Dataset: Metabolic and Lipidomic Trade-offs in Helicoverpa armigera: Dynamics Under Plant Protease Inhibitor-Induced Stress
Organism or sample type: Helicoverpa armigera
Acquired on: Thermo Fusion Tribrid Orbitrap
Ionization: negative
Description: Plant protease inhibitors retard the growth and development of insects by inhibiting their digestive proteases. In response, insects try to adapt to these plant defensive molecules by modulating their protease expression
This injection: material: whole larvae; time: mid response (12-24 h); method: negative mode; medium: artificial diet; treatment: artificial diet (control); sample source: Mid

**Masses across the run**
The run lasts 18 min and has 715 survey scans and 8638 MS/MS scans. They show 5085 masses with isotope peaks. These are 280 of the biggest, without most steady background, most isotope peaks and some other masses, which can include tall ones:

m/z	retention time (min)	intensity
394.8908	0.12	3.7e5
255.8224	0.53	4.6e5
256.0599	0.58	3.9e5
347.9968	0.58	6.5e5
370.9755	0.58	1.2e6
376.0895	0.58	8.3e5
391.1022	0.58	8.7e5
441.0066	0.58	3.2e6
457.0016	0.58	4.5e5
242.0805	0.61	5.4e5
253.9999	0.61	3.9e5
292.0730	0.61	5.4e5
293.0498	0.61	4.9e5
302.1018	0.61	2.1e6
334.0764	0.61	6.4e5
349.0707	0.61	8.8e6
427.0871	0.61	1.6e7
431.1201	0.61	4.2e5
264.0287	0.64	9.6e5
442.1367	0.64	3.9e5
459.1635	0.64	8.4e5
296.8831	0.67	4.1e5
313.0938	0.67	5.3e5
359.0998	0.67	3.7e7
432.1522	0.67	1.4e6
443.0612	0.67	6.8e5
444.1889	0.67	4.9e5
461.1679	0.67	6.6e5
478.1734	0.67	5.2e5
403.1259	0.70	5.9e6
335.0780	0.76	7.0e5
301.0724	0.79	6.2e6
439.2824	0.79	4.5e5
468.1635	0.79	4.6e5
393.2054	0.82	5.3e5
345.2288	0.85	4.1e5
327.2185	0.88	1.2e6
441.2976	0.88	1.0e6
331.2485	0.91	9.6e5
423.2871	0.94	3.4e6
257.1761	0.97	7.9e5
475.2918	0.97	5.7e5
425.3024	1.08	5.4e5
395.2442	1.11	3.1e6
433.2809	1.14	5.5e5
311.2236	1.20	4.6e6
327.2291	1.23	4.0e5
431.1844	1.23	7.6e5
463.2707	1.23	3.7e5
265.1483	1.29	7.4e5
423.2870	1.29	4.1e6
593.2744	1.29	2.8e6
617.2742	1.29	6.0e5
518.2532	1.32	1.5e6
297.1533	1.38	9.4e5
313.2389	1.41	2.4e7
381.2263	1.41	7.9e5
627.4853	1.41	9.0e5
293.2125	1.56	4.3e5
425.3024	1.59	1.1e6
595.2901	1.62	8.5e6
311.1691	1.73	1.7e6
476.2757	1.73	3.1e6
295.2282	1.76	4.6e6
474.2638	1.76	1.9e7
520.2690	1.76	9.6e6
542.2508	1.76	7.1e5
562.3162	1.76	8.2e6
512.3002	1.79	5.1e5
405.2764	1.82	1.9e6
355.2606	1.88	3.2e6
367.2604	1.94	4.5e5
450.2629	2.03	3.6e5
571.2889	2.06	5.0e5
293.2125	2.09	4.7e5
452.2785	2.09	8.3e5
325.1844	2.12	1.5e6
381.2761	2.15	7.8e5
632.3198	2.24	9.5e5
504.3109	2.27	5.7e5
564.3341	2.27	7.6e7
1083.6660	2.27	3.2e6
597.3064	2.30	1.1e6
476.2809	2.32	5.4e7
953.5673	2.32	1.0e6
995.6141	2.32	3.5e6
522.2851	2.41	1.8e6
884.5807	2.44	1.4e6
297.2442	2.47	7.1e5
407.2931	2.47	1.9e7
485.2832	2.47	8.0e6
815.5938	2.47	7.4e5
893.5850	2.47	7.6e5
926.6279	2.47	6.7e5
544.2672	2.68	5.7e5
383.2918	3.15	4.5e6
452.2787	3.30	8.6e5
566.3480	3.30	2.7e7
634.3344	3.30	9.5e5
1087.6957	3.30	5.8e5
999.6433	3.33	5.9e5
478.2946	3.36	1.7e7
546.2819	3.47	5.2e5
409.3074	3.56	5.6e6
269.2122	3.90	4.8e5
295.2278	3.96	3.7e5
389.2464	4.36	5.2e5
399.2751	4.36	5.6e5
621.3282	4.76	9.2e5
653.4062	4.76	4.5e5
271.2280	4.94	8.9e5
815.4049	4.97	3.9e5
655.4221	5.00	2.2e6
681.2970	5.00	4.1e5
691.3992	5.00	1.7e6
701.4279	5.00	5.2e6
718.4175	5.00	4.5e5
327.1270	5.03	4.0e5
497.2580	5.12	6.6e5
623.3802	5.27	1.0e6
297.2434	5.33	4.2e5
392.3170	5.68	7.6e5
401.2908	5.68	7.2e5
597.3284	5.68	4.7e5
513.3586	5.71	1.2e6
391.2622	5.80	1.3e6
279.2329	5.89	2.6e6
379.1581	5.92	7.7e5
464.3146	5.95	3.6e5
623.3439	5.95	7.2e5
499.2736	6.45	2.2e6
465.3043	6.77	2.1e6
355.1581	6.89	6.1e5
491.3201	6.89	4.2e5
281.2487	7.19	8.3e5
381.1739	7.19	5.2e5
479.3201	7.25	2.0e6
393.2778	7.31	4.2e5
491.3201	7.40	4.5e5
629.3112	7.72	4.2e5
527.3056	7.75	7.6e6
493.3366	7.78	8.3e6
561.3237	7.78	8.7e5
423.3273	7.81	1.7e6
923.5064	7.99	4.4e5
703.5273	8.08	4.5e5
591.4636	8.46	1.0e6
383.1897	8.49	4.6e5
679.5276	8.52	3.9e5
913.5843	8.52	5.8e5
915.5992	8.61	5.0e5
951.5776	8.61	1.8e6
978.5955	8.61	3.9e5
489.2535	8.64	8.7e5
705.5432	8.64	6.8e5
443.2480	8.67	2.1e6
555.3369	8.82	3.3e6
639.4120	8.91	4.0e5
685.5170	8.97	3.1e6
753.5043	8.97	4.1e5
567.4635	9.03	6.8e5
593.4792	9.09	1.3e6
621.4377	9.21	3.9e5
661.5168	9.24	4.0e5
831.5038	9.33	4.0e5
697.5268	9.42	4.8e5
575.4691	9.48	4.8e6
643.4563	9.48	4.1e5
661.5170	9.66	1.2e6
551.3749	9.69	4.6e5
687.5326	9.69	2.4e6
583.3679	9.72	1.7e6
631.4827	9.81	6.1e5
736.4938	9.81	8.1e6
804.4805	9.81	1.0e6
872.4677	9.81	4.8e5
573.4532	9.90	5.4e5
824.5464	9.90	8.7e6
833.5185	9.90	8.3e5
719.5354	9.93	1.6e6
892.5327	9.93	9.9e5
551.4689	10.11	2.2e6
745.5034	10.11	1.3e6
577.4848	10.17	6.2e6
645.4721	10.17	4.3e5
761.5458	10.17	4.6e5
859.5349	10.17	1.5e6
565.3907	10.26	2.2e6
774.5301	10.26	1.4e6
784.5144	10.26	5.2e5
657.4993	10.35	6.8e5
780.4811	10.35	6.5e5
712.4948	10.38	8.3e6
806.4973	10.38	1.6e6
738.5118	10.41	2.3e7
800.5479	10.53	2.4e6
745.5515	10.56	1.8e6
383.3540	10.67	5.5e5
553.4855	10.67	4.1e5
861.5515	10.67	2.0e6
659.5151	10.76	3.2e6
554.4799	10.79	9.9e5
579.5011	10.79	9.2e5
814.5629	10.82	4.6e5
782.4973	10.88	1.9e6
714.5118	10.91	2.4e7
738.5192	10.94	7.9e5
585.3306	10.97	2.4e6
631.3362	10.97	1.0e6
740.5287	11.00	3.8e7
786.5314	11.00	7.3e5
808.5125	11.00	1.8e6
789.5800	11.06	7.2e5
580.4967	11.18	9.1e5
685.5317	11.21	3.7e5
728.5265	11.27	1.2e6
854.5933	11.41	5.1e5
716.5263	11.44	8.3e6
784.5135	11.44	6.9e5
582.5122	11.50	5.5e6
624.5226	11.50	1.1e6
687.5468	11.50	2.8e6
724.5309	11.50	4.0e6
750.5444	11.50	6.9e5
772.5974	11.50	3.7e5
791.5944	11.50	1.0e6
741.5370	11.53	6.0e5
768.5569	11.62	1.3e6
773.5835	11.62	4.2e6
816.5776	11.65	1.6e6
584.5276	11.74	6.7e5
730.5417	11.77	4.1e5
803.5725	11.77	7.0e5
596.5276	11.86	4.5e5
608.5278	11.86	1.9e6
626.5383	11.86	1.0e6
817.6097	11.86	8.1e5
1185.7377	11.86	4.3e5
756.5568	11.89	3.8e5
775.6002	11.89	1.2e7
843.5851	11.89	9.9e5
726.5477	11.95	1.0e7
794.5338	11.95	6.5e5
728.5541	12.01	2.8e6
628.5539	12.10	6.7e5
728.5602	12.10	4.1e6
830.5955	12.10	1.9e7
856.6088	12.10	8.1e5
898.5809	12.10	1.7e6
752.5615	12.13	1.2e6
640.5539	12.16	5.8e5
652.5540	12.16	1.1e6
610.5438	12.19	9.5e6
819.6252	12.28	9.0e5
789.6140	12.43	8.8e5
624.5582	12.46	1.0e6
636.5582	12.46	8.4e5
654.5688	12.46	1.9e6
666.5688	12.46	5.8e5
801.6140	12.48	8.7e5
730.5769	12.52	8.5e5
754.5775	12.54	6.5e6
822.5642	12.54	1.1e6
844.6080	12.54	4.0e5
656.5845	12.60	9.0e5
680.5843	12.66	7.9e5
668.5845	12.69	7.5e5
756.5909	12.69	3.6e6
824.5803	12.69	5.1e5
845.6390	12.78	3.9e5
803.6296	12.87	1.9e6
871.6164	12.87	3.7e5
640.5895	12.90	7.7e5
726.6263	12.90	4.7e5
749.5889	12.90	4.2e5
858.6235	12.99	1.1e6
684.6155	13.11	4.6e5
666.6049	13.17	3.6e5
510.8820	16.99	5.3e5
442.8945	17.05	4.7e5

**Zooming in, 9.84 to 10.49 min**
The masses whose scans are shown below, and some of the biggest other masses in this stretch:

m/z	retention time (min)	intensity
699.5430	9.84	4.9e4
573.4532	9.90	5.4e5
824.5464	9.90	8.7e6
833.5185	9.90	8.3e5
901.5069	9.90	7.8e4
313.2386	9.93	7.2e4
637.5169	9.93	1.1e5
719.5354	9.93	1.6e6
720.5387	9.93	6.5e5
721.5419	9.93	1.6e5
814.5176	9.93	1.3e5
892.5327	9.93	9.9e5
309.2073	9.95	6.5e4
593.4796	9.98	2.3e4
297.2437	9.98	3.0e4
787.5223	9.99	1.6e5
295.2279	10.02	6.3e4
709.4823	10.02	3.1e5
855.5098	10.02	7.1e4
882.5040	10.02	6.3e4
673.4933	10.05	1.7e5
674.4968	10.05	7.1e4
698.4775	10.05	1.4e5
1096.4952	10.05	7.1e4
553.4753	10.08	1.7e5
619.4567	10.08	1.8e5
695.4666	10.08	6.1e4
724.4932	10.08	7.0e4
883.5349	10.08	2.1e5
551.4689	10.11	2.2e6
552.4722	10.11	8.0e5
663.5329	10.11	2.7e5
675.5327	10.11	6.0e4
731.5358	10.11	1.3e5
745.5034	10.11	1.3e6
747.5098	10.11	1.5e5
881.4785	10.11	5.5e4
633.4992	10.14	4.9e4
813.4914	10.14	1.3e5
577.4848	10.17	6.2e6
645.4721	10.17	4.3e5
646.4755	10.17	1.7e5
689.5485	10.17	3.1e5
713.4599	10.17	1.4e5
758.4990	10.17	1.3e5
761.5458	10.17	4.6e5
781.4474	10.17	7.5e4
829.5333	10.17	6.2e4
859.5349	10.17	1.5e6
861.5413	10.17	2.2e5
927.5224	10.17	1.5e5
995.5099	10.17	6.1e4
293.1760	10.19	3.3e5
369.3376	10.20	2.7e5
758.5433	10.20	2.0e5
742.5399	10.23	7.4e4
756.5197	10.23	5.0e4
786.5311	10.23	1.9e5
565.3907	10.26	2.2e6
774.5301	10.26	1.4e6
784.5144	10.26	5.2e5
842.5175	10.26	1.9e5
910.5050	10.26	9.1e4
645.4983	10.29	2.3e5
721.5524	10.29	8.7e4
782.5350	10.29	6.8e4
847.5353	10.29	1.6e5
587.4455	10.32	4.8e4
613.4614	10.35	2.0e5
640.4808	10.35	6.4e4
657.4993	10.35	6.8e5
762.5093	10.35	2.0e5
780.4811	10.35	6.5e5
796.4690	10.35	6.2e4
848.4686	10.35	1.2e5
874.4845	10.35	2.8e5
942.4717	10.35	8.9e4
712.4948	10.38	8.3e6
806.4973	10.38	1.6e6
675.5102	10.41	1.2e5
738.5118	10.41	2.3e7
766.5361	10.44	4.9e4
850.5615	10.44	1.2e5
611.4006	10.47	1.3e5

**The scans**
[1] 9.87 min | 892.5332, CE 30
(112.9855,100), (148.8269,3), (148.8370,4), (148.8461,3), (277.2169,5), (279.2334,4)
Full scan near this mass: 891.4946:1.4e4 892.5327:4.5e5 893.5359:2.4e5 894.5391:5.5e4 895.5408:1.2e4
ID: Composition C46H80NNaO12P-; not identified further. This ion alone may not settle the call.
Assigned peaks: 112.9855 = C2H2NaO4- | 277.2169 = C18H29O2-

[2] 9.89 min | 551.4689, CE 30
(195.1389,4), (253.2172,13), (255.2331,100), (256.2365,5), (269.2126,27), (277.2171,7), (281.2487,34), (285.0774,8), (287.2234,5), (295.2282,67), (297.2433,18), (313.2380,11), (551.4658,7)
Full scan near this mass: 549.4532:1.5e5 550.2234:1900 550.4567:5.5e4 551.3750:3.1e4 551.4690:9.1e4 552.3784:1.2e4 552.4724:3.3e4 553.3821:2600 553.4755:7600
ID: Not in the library, but it fragments like FAHFA with 2 chains, 30:0 in total offset by +70.0419 = +C4H6O. Formula C34H64O5, [M-H]-. The link is tentative.
Assigned peaks: 253.2172 = C16H29O2- | 255.2331 = C16H31O2- | 269.2126 = C16H29O3- | 295.2282 = C18H31O3- | 297.2433 = C18H33O3- | 313.2380 = C18H33O4- | 551.4658 = precursor

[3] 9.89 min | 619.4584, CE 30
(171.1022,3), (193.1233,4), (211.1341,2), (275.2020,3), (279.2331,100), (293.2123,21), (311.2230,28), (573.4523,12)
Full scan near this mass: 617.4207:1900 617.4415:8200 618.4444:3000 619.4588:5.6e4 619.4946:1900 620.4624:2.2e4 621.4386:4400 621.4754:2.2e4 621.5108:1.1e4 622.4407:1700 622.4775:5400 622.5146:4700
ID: Comes out with scan 2, and together they fit one molecule, C34H64O5, as [M-H]- there and [M-H+HCOONa]- here. Without that clue: Composition C37H63O7-; not identified further. This ion alone may not settle the call.
Assigned peaks: 279.2331 = C18H31O2- | 293.2123 = C18H29O3- | 311.2230 = C18H31O4- | 573.4523 = C36H61O5- (loss of CH2O2)

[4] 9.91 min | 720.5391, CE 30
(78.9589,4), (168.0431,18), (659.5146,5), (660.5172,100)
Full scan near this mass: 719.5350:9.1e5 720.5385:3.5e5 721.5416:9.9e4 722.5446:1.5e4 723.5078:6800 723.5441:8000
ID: Composition C38H76N2O8P-; not identified further. What was isolated is the M+1 isotope of that ion.

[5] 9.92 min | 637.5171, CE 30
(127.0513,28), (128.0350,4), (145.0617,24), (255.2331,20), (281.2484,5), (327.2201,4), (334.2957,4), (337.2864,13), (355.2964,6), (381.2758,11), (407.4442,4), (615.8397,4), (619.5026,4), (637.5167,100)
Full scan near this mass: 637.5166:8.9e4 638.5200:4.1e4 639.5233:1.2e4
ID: Composition C37H69N2O6-; not identified further.
Assigned peaks: 127.0513 = C5H7N2O2- | 128.0350 = C5H6NO3- | 145.0617 = C5H9N2O3- | 255.2331 = C16H31O2- | 281.2484 = C18H33O2- | 327.2201 = C21H29NO2-• | 334.2957 = C18H40NO4- | 337.2864 = C20H37N2O2- | 355.2964 = C20H39N2O3- | 381.2758 = C21H37N2O4- | 637.5167 = precursor

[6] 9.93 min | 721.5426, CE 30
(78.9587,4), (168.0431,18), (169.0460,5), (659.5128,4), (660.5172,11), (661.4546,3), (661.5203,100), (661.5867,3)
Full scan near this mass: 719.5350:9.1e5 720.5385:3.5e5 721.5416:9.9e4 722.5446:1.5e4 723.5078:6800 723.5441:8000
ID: Tentative composition C38H76N2O8P-. What was isolated is the M+2 isotope of that ion.

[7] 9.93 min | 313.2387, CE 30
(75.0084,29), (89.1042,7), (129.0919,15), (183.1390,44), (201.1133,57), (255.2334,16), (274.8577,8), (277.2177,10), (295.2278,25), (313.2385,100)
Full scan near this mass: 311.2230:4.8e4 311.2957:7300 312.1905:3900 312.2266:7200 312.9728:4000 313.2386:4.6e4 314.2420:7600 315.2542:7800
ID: Composition C18H33O4-; not identified further.
Assigned peaks: 75.0084 = C2H3O3- | 129.0919 = C7H13O2- | 183.1390 = C11H19O2- | 201.1133 = C10H17O4- | 255.2334 = C16H31O2- (loss of C2H2O2) | 277.2177 = C18H29O2- (loss of 2 H2O) | 295.2278 = C18H31O3- (loss of H2O) | 313.2385 = precursor

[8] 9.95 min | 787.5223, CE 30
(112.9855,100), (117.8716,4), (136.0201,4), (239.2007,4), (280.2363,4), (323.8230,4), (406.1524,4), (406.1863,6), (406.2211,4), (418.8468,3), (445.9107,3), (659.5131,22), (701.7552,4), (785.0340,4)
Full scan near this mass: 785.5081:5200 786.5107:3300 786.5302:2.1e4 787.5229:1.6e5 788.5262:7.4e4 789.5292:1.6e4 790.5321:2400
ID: Composition C39H77N2NaO10P-; not identified further. This ion alone may not settle the call.
Assigned peaks: 112.9855 = C2H2NaO4-

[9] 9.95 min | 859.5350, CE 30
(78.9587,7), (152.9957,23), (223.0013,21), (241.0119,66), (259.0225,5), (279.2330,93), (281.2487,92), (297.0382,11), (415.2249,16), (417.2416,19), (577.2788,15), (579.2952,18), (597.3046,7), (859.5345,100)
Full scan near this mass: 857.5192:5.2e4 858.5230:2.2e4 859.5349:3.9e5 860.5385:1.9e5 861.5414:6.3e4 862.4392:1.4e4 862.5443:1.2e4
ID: Lipid: PI 18:1_18:2 (C45H81O13P, [M-H]-).
Assigned peaks: 78.9587 = O3P- | 152.9957 = C3H6O5P- | 223.0013 = C6H8O7P- | 241.0119 = C6H10O8P- | 259.0225 = C6H12O9P- | 279.2330 = C18H31O2- | 281.2487 = C18H33O2- | 297.0382 = C9H14O9P- | 415.2249 = C21H36O6P- | 417.2416 = C21H38O6P- | 577.2788 = C27H46O11P- | 579.2952 = C27H48O11P- | 597.3046 = C27H50O12P- | 859.5345 = precursor

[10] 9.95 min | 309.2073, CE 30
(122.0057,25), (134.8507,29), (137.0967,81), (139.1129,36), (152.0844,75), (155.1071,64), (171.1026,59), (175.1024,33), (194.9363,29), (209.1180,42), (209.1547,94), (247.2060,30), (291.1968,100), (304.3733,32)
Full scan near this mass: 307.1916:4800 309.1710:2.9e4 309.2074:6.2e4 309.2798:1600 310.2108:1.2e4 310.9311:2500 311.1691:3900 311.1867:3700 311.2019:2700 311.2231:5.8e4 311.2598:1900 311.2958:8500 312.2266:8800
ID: Composition C18H29O4-; not identified further. Possibly formed in the source.
Assigned peaks: 137.0967 = C9H13O- | 139.1129 = C9H15O- | 152.0844 = C9H12O2-• | 155.1071 = C9H15O2- | 171.1026 = C9H15O3- | 209.1180 = C12H17O3- | 209.1547 = C13H21O2- | 247.2060 = C17H27O- (loss of CH2O3) | 291.1968 = C18H27O3- (loss of H2O)

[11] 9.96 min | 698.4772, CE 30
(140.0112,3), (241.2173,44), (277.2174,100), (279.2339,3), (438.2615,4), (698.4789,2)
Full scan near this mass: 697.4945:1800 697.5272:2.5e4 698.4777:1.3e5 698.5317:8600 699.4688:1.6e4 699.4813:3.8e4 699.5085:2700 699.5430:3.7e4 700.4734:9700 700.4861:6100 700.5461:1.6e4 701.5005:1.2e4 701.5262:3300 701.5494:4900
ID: phosphatidylethanolamine; PE 15:0_18:3; C38H70NO8P; [M-H]-. Chain lengths come from the fragments; sn-positions and double-bond positions are open.
Assigned peaks: 241.2173 = C15H29O2- | 277.2174 = C18H29O2- | 698.4789 = precursor

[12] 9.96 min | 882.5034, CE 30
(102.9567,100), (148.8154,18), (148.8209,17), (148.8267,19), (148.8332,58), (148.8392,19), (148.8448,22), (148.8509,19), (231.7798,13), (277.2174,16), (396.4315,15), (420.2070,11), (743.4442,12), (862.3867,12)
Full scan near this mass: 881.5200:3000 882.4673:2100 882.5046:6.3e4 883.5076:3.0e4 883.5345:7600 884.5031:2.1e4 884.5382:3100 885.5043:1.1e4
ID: Tentative composition C45H79ClNNaO10P-. This ion alone may not settle the call. Much of the strong signal is not assigned to this ion.

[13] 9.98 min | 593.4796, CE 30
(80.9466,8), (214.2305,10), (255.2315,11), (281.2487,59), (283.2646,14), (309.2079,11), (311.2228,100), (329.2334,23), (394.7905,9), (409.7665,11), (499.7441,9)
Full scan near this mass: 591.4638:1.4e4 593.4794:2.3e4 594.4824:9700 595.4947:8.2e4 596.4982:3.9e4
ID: Composition C36H65O6-; not identified further.
Assigned peaks: 281.2487 = C18H33O2- | 283.2646 = C18H35O2- | 309.2079 = C18H29O4- | 311.2228 = C18H31O4- | 329.2334 = C18H33O5-

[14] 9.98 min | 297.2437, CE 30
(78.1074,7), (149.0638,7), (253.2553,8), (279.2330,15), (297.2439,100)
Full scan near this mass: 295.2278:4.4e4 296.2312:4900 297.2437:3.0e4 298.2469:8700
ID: Composition C18H33O3-; not identified further.

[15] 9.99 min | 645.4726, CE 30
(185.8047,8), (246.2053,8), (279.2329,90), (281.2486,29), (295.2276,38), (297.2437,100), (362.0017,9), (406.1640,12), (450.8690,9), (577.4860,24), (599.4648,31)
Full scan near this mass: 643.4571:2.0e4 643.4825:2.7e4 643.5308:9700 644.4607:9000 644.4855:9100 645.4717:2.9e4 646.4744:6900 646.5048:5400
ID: Composition C37H66NaO7-; not identified further. Class: Fatty Acyls. This ion alone may not settle the call.
Assigned peaks: 279.2329 = C18H31O2- | 281.2486 = C18H33O2- | 295.2276 = C18H31O3- | 297.2437 = C18H33O3- | 577.4860 = C36H65O5- (loss of CHNaO2) | 599.4648 = C36H64NaO5- (loss of CH2O2)

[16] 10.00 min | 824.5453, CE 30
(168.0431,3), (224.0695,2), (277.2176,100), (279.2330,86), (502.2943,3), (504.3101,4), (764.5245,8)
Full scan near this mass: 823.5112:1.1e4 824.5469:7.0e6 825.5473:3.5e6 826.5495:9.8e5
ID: [M+HCOO]- of PC 18:2_18:3, C44H78NO8P (rule-based lipid annotation).
Assigned peaks: 277.2176 = C18H29O2- | 279.2330 = C18H31O2- | 504.3101 = C25H47NO7P- | 764.5245 = C43H75NO8P- (loss of C2H4O2)

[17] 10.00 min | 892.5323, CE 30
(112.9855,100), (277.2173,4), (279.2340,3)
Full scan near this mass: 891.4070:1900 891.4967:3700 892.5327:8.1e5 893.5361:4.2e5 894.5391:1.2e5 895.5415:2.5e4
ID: Elutes with scan 16, and the two masses fit one molecule, C44H78NO8P, as [M+HCOO]- there and [M+HCOO+HCOONa]- here. The ion is then C46H80NNaO12P-.
Assigned peaks: 112.9855 = C2H2NaO4-

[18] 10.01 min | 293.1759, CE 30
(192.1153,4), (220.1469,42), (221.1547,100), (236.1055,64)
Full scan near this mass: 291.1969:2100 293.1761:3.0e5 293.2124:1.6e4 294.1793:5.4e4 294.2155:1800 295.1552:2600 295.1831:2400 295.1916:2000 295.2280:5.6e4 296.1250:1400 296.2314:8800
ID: Level 4: C17H25O4-.
Assigned peaks: 220.1469 = C14H20O2-• | 221.1547 = C14H21O2- (loss of C3H4O2) | 236.1055 = C13H16O4-•

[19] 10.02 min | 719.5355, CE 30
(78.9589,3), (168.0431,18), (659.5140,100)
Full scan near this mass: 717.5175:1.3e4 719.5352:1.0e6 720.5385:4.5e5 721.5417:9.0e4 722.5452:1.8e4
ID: Probably SM 32:1;O2, C37H75N2O6P, as [M+HCOO]-.
Assigned peaks: 168.0431 = C4H11NO4P- | 659.5140 = C36H72N2O6P- (loss of C2H4O2)

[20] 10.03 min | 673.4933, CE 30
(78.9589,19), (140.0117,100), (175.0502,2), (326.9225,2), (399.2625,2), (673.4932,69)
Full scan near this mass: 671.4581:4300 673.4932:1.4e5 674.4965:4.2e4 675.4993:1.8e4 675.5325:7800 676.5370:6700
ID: Probably PE-Cer 34:2;O3, C36H71N2O7P, as [M-H]-.
Assigned peaks: 78.9589 = O3P- | 140.0117 = C2H7NO4P- | 673.4932 = precursor

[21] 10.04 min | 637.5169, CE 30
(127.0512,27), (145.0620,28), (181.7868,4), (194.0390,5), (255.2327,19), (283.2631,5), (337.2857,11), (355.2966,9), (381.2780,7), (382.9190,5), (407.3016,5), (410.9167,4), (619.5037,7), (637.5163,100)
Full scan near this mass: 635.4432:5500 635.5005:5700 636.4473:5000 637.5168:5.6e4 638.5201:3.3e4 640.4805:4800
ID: Likely formula C37H70N2O6 ([M-H]-, ion C37H69N2O6-). Class: Carboxylic acids and derivatives.
Possible structures for C37H70N2O6 [M-H]- (probability): CCCCCCCCCCCCCCCC(=O)OCCCCCCCCCCCCCCCC(=O)NC(CCC(N)=O)C(=O)O (in silico), p=0.09 | CCCCCCCCCCCCCCCC(=O)OC(CCCCCCCC)CCCCCCC(=O)NC(CCC(N)=O)C(=O)O (in silico), p=0.09 | CCCCCCCCCCCCCCCC(=O)OC(CCCCCCCCCCCCC)CC(=O)NC(CCC(N)=O)C(=O)O (in silico), p=0.03 | not listed, p=0.79
Assigned peaks: 127.0512 = C5H7N2O2- | 145.0620 = C5H9N2O3- | 255.2327 = C16H31O2- | 337.2857 = C20H37N2O2- | 355.2966 = C20H39N2O3- | 619.5037 = C37H67N2O5- (loss of H2O) | 637.5163 = precursor

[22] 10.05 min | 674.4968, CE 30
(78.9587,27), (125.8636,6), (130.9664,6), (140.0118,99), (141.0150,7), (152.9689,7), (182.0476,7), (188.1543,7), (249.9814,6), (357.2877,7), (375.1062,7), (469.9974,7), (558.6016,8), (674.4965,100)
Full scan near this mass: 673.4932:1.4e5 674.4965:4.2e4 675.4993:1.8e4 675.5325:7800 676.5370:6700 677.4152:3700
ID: A weak lead: PE-Cer 34:2;O3, C36H71N2O7P, [M-H]-. What was isolated is the M+1 isotope of that ion.

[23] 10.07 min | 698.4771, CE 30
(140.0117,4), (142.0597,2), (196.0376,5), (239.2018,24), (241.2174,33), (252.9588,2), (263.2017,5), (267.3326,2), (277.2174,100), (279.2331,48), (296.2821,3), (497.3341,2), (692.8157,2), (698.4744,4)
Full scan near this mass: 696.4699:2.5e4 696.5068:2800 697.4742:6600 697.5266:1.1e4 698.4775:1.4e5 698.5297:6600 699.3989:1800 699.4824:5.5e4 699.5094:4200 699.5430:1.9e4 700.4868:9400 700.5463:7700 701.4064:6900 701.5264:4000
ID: [M-H]- of PE 33:3, C38H70NO8P (rule-based lipid annotation).
Assigned peaks: 196.0376 = C5H11NO5P- | 239.2018 = C15H27O2- | 241.2174 = C15H29O2- | 263.2017 = C17H27O2- | 277.2174 = C18H29O2- | 279.2331 = C18H31O2- | 698.4744 = precursor

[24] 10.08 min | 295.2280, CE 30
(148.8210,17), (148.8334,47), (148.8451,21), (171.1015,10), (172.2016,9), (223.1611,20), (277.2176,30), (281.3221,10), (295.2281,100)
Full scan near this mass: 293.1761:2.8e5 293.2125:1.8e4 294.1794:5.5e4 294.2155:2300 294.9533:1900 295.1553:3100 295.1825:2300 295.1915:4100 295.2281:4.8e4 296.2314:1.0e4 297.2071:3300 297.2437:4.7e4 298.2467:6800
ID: Composition C18H31O3-; not identified further. A better scan would help confirm this.

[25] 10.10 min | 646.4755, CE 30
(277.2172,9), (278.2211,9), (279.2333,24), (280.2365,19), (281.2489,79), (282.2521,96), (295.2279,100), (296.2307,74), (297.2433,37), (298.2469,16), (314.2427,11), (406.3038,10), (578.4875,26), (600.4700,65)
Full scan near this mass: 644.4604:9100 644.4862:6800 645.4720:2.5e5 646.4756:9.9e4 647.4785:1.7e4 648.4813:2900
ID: Losses from the precursor: CH2O2 to 600.4700.

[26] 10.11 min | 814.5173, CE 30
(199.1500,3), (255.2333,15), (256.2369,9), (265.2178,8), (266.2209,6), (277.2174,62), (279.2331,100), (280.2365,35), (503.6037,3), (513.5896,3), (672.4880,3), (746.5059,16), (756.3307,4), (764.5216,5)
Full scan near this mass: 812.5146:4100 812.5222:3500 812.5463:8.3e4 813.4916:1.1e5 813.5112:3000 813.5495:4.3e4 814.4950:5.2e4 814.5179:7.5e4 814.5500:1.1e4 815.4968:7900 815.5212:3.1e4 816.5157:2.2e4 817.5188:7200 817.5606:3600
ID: Elutes with scan 16, and together they fit one molecule, C44H78NO8P, as [M+HCOO]- there and [M+Cl]- here. So this ion is probably C44H78ClNO8P-.
Assigned peaks: 255.2333 = C16H31O2- | 265.2178 = C17H29O2- | 277.2174 = C18H29O2- | 279.2331 = C18H31O2-

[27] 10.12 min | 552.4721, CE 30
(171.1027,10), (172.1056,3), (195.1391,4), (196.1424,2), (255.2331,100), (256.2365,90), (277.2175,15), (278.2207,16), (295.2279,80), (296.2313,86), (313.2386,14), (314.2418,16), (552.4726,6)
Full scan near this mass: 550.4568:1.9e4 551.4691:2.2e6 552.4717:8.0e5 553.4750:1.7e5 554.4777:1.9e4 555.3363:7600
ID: Composition C34H63O5-; not identified further. What was isolated is the M+1 isotope of that ion.

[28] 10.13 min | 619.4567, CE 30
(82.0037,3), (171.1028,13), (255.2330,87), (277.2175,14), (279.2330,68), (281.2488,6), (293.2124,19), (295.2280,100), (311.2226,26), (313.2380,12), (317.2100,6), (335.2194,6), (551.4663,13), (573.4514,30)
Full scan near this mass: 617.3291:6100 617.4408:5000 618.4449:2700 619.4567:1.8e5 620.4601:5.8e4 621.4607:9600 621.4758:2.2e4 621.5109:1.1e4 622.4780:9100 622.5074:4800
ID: This mass peaks at the same time as that of scan 2, and together they fit one molecule, C34H64O5, as [M-H]- there and [M-H+HCOONa]- here. So this ion is probably C35H64NaO7-.
Assigned peaks: 171.1028 = C9H15O3- | 255.2330 = C16H31O2- | 277.2175 = C18H29O2- | 279.2330 = C18H31O2- | 281.2488 = C18H33O2- | 293.2124 = C18H29O3- | 295.2280 = C18H31O3- | 311.2226 = C18H31O4- | 313.2380 = C18H33O4- | 317.2100 = C18H30NaO3- | 335.2194 = C18H32NaO4- | 573.4514 = C34H62NaO5- (loss of CH2O2)

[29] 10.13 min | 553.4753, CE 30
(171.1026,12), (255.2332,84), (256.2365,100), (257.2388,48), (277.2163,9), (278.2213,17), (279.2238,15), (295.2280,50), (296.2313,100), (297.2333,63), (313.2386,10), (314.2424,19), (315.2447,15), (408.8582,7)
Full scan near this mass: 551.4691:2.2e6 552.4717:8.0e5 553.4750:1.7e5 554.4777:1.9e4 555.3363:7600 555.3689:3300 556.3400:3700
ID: Tentative composition C34H63O5-. What was isolated is the M+2 isotope of that ion.

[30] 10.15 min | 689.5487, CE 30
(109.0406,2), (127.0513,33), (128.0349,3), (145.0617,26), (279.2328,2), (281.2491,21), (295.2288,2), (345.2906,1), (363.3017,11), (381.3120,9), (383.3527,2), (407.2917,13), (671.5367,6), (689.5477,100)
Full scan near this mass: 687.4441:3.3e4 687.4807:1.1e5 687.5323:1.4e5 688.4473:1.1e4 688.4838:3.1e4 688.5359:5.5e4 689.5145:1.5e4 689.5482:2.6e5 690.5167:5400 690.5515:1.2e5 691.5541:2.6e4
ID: Tentative composition C41H73N2O6-.
Assigned peaks: 109.0406 = C5H5N2O- | 127.0513 = C5H7N2O2- | 128.0349 = C5H6NO3- | 145.0617 = C5H9N2O3- | 279.2328 = C18H31O2- | 281.2491 = C18H33O2- | 295.2288 = C18H31O3- | 345.2906 = C22H37N2O- | 363.3017 = C22H39N2O2- | 381.3120 = C22H41N2O3- | 383.3527 = C24H47O3- | 407.2917 = C23H39N2O4- | 671.5367 = C41H71N2O5- (loss of H2O) | 689.5477 = precursor

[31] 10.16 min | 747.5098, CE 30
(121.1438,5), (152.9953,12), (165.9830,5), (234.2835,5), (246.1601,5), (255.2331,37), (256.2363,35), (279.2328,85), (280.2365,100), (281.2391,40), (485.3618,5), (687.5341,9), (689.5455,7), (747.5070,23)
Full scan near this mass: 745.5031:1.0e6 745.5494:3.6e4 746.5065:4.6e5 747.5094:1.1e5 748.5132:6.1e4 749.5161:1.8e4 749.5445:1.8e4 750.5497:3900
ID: Composition C40H74O10P-; not identified further. What was isolated is the M+2 isotope of that ion.

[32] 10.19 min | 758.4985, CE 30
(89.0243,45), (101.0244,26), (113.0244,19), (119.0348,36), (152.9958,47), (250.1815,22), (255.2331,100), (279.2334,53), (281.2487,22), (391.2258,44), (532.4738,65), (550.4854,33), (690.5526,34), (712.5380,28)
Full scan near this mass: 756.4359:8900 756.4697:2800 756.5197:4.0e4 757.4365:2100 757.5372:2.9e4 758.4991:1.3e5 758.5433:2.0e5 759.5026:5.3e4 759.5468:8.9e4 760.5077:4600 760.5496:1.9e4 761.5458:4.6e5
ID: Composition C40H73NO10P-; not identified further. Class: Glycerophospholipids.
Assigned peaks: 89.0243 = C3H5O3- | 101.0244 = C4H5O3- | 113.0244 = C5H5O3- | 119.0348 = C4H7O4- | 152.9958 = C3H6O5P- | 250.1815 = C15H24NO2- | 255.2331 = C16H31O2- | 279.2334 = C18H31O2- | 281.2487 = C18H33O2- | 391.2258 = C19H36O6P- | 532.4738 = C34H62NO3- | 550.4854 = C34H64NO4-

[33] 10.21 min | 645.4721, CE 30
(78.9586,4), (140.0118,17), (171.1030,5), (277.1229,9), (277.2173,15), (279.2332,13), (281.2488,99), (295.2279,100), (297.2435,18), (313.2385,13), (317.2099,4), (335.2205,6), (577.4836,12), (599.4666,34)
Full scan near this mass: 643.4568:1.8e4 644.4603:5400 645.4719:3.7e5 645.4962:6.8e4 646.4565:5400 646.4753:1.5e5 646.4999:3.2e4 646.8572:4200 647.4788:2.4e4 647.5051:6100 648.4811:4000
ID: Composition C37H66NaO7-; not identified further. This ion alone may not settle the call.
Assigned peaks: 140.0118 = C6H4O4-• | 171.1030 = C9H15O3- | 277.2173 = C18H29O2- | 279.2332 = C18H31O2- | 281.2488 = C18H33O2- | 295.2279 = C18H31O3- | 297.2435 = C18H33O3- | 313.2385 = C18H33O4- | 335.2205 = C18H32NaO4- | 599.4666 = C36H64NaO5- (loss of CH2O2)

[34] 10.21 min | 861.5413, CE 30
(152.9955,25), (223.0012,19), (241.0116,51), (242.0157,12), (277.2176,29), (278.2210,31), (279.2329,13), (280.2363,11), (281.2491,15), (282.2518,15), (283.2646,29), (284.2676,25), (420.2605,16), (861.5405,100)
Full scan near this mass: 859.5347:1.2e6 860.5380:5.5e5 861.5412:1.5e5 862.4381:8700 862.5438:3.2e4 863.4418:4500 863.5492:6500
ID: Probably PI 36:3, C45H81O13P, as [M-H]-. What was isolated is the M+2 isotope of that ion.

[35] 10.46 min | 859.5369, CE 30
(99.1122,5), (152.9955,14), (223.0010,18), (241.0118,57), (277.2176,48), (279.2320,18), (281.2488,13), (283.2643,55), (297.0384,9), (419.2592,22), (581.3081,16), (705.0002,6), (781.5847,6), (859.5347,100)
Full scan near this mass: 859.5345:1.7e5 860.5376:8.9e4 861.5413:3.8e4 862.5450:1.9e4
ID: The fragments point to phosphatidylinositol: PI 18:0_18:3, C45H81O13P, [M-H]-.
Assigned peaks: 152.9955 = C3H6O5P- | 223.0010 = C6H8O7P- | 241.0118 = C6H10O8P- | 277.2176 = C18H29O2- | 279.2320 = C18H31O2- | 281.2488 = C18H33O2- | 283.2643 = C18H35O2- | 297.0384 = C9H14O9P- | 419.2592 = C28H35O3- | 581.3081 = C27H50O11P- | 859.5347 = precursor

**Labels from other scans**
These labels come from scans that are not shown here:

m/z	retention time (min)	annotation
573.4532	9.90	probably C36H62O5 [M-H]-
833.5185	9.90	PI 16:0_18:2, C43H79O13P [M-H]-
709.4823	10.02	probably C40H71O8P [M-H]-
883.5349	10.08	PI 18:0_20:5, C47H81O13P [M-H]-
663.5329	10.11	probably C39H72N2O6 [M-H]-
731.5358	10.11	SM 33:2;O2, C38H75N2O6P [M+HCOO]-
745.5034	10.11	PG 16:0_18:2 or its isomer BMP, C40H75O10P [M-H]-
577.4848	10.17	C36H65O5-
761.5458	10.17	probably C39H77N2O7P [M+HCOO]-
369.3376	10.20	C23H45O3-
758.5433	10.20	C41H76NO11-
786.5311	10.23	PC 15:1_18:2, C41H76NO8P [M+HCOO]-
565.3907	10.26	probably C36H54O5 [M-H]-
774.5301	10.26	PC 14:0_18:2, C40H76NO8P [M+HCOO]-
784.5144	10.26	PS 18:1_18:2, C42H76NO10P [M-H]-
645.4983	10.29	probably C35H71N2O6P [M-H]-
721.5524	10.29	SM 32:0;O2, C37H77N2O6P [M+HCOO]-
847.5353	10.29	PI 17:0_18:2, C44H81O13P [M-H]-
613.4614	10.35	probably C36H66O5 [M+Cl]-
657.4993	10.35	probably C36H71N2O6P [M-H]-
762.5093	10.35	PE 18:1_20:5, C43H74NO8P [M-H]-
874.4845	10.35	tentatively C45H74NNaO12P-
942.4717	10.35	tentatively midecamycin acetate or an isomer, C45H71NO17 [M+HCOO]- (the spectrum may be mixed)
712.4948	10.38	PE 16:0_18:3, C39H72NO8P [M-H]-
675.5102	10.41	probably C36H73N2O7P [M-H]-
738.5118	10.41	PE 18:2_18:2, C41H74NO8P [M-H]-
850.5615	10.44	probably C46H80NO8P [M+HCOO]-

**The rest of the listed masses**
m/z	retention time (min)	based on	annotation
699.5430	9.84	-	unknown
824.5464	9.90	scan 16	PC 18:2_18:3, C44H78NO8P [M+HCOO]-
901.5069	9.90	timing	probably [M-H+HCOONa]- of the molecule that gives 833.5185 (PI 16:0_18:2)
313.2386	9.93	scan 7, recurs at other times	C18H33O4- (perhaps background, or a peak's tail)
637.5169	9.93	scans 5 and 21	probably C37H70N2O6 [M-H]-
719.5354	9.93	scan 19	likely SM 32:1;O2, C37H75N2O6P [M+HCOO]-
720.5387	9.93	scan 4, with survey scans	probably an isotope peak of 719.5354
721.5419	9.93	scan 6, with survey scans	probably an isotope peak of 719.5354
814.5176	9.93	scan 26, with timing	probably [M+Cl]- of the molecule that gives 824.5464 (PC 18:2_18:3)
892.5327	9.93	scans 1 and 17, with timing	probably [M+HCOO+HCOONa]- of the molecule that gives 824.5464 (PC 18:2_18:3)
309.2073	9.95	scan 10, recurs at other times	C18H29O4- (perhaps background, or a peak's tail)
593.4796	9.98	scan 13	C36H65O6-
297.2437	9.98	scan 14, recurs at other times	probably C18H33O3- (perhaps background, or a peak's tail)
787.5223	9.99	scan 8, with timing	probably [M+HCOO+HCOONa]- of the molecule that gives 719.5354 (likely SM 32:1;O2)
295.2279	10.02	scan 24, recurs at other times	probably C18H31O3- (perhaps background, or a peak's tail)
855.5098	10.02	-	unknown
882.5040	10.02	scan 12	tentatively C45H79ClNNaO10P- (the spectrum may be mixed)
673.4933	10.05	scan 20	likely PE-Cer 34:2;O3, C36H71N2O7P [M-H]-
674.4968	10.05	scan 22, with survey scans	probably an isotope peak of 673.4933
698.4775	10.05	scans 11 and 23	PE 15:0_18:3, C38H70NO8P [M-H]-
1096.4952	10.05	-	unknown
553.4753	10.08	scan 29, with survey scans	probably an isotope peak of 551.4689
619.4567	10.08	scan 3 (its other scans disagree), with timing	probably C37H63O7-, though it may just be [M-H+HCOONa]- of the molecule that gives 551.4689 (C34H64O5)
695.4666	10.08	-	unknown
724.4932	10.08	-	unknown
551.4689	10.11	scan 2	probably C34H64O5 [M-H]-
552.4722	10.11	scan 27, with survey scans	probably an isotope peak of 551.4689
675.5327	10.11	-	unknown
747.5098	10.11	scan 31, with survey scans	probably an isotope peak of 745.5034
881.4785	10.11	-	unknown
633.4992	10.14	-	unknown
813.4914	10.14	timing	probably [M-H+HCOONa]- of the molecule that gives 745.5034 (PG 16:0_18:2 or its isomer BMP)
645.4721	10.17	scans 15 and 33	probably C37H66NaO7-
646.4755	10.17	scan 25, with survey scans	probably an isotope peak of 645.4721
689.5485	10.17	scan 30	tentatively C41H73N2O6-
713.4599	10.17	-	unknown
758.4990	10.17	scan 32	C40H73NO10P-
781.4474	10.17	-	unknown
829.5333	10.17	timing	probably [M+HCOO+HCOONa]- of the molecule that gives 761.5458 (C39H77N2O7P)
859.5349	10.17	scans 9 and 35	PI 18:1_18:2, C45H81O13P [M-H]-
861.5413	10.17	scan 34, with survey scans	probably an isotope peak of 859.5349
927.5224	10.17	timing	probably [M-H+HCOONa]- of the molecule that gives 859.5349 (PI 18:1_18:2)
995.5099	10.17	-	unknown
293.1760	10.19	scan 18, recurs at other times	C17H25O4- (perhaps background, or a peak's tail)
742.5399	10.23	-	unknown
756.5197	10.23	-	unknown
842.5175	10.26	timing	probably [M+HCOO+HCOONa]- of the molecule that gives 774.5301 (PC 14:0_18:2)
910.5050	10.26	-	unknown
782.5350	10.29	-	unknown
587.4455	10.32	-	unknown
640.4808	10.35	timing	probably [M+NO3]- of the molecule that gives 613.4614 (C36H66O5)
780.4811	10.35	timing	probably [M-H+HCOONa]- of the molecule that gives 712.4948 (PE 16:0_18:3)
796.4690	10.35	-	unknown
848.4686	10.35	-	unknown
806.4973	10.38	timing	probably [M-H+HCOONa]- of the molecule that gives 738.5118 (PE 18:2_18:2)
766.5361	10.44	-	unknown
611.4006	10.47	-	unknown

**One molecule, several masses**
- At 9.90 min, 3 masses probably come from one molecule, PC 18:2_18:3 (C44H78NO8P): 824.5464 [M+HCOO]-, 814.5176 [M+Cl]- and 892.5327 [M+HCOO+HCOONa]-.
- At 9.90 min, 2 masses probably come from one molecule, PI 16:0_18:2 (C43H79O13P): 833.5185 [M-H]- and 901.5069 [M-H+HCOONa]-.
- At 9.93 min, 2 masses probably come from one molecule, likely SM 32:1;O2 (C37H75N2O6P): 719.5354 [M+HCOO]- and 787.5223 [M+HCOO+HCOONa]-.
- At 10.11 min, 2 masses probably come from one molecule, PG 16:0_18:2 or its isomer BMP (C40H75O10P): 745.5034 [M-H]- and 813.4914 [M-H+HCOONa]-.
- At 10.17 min, 2 masses probably come from one molecule, PI 18:1_18:2 (C45H81O13P): 859.5349 [M-H]- and 927.5224 [M-H+HCOONa]-.
- At 10.17 min, 2 masses probably come from one molecule, C39H77N2O7P: 761.5458 [M+HCOO]- and 829.5333 [M+HCOO+HCOONa]-.
- At 10.26 min, 2 masses probably come from one molecule, PC 14:0_18:2 (C40H76NO8P): 774.5301 [M+HCOO]- and 842.5175 [M+HCOO+HCOONa]-.
- At 10.35 min, 2 masses probably come from one molecule, C36H66O5: 613.4614 [M+Cl]- and 640.4808 [M+NO3]-.
- At 10.38 min, 2 masses probably come from one molecule, PE 16:0_18:3 (C39H72NO8P): 712.4948 [M-H]- and 780.4811 [M-H+HCOONa]-.
- At 10.41 min, 2 masses probably come from one molecule, PE 18:2_18:2 (C41H74NO8P): 738.5118 [M-H]- and 806.4973 [M-H+HCOONa]-.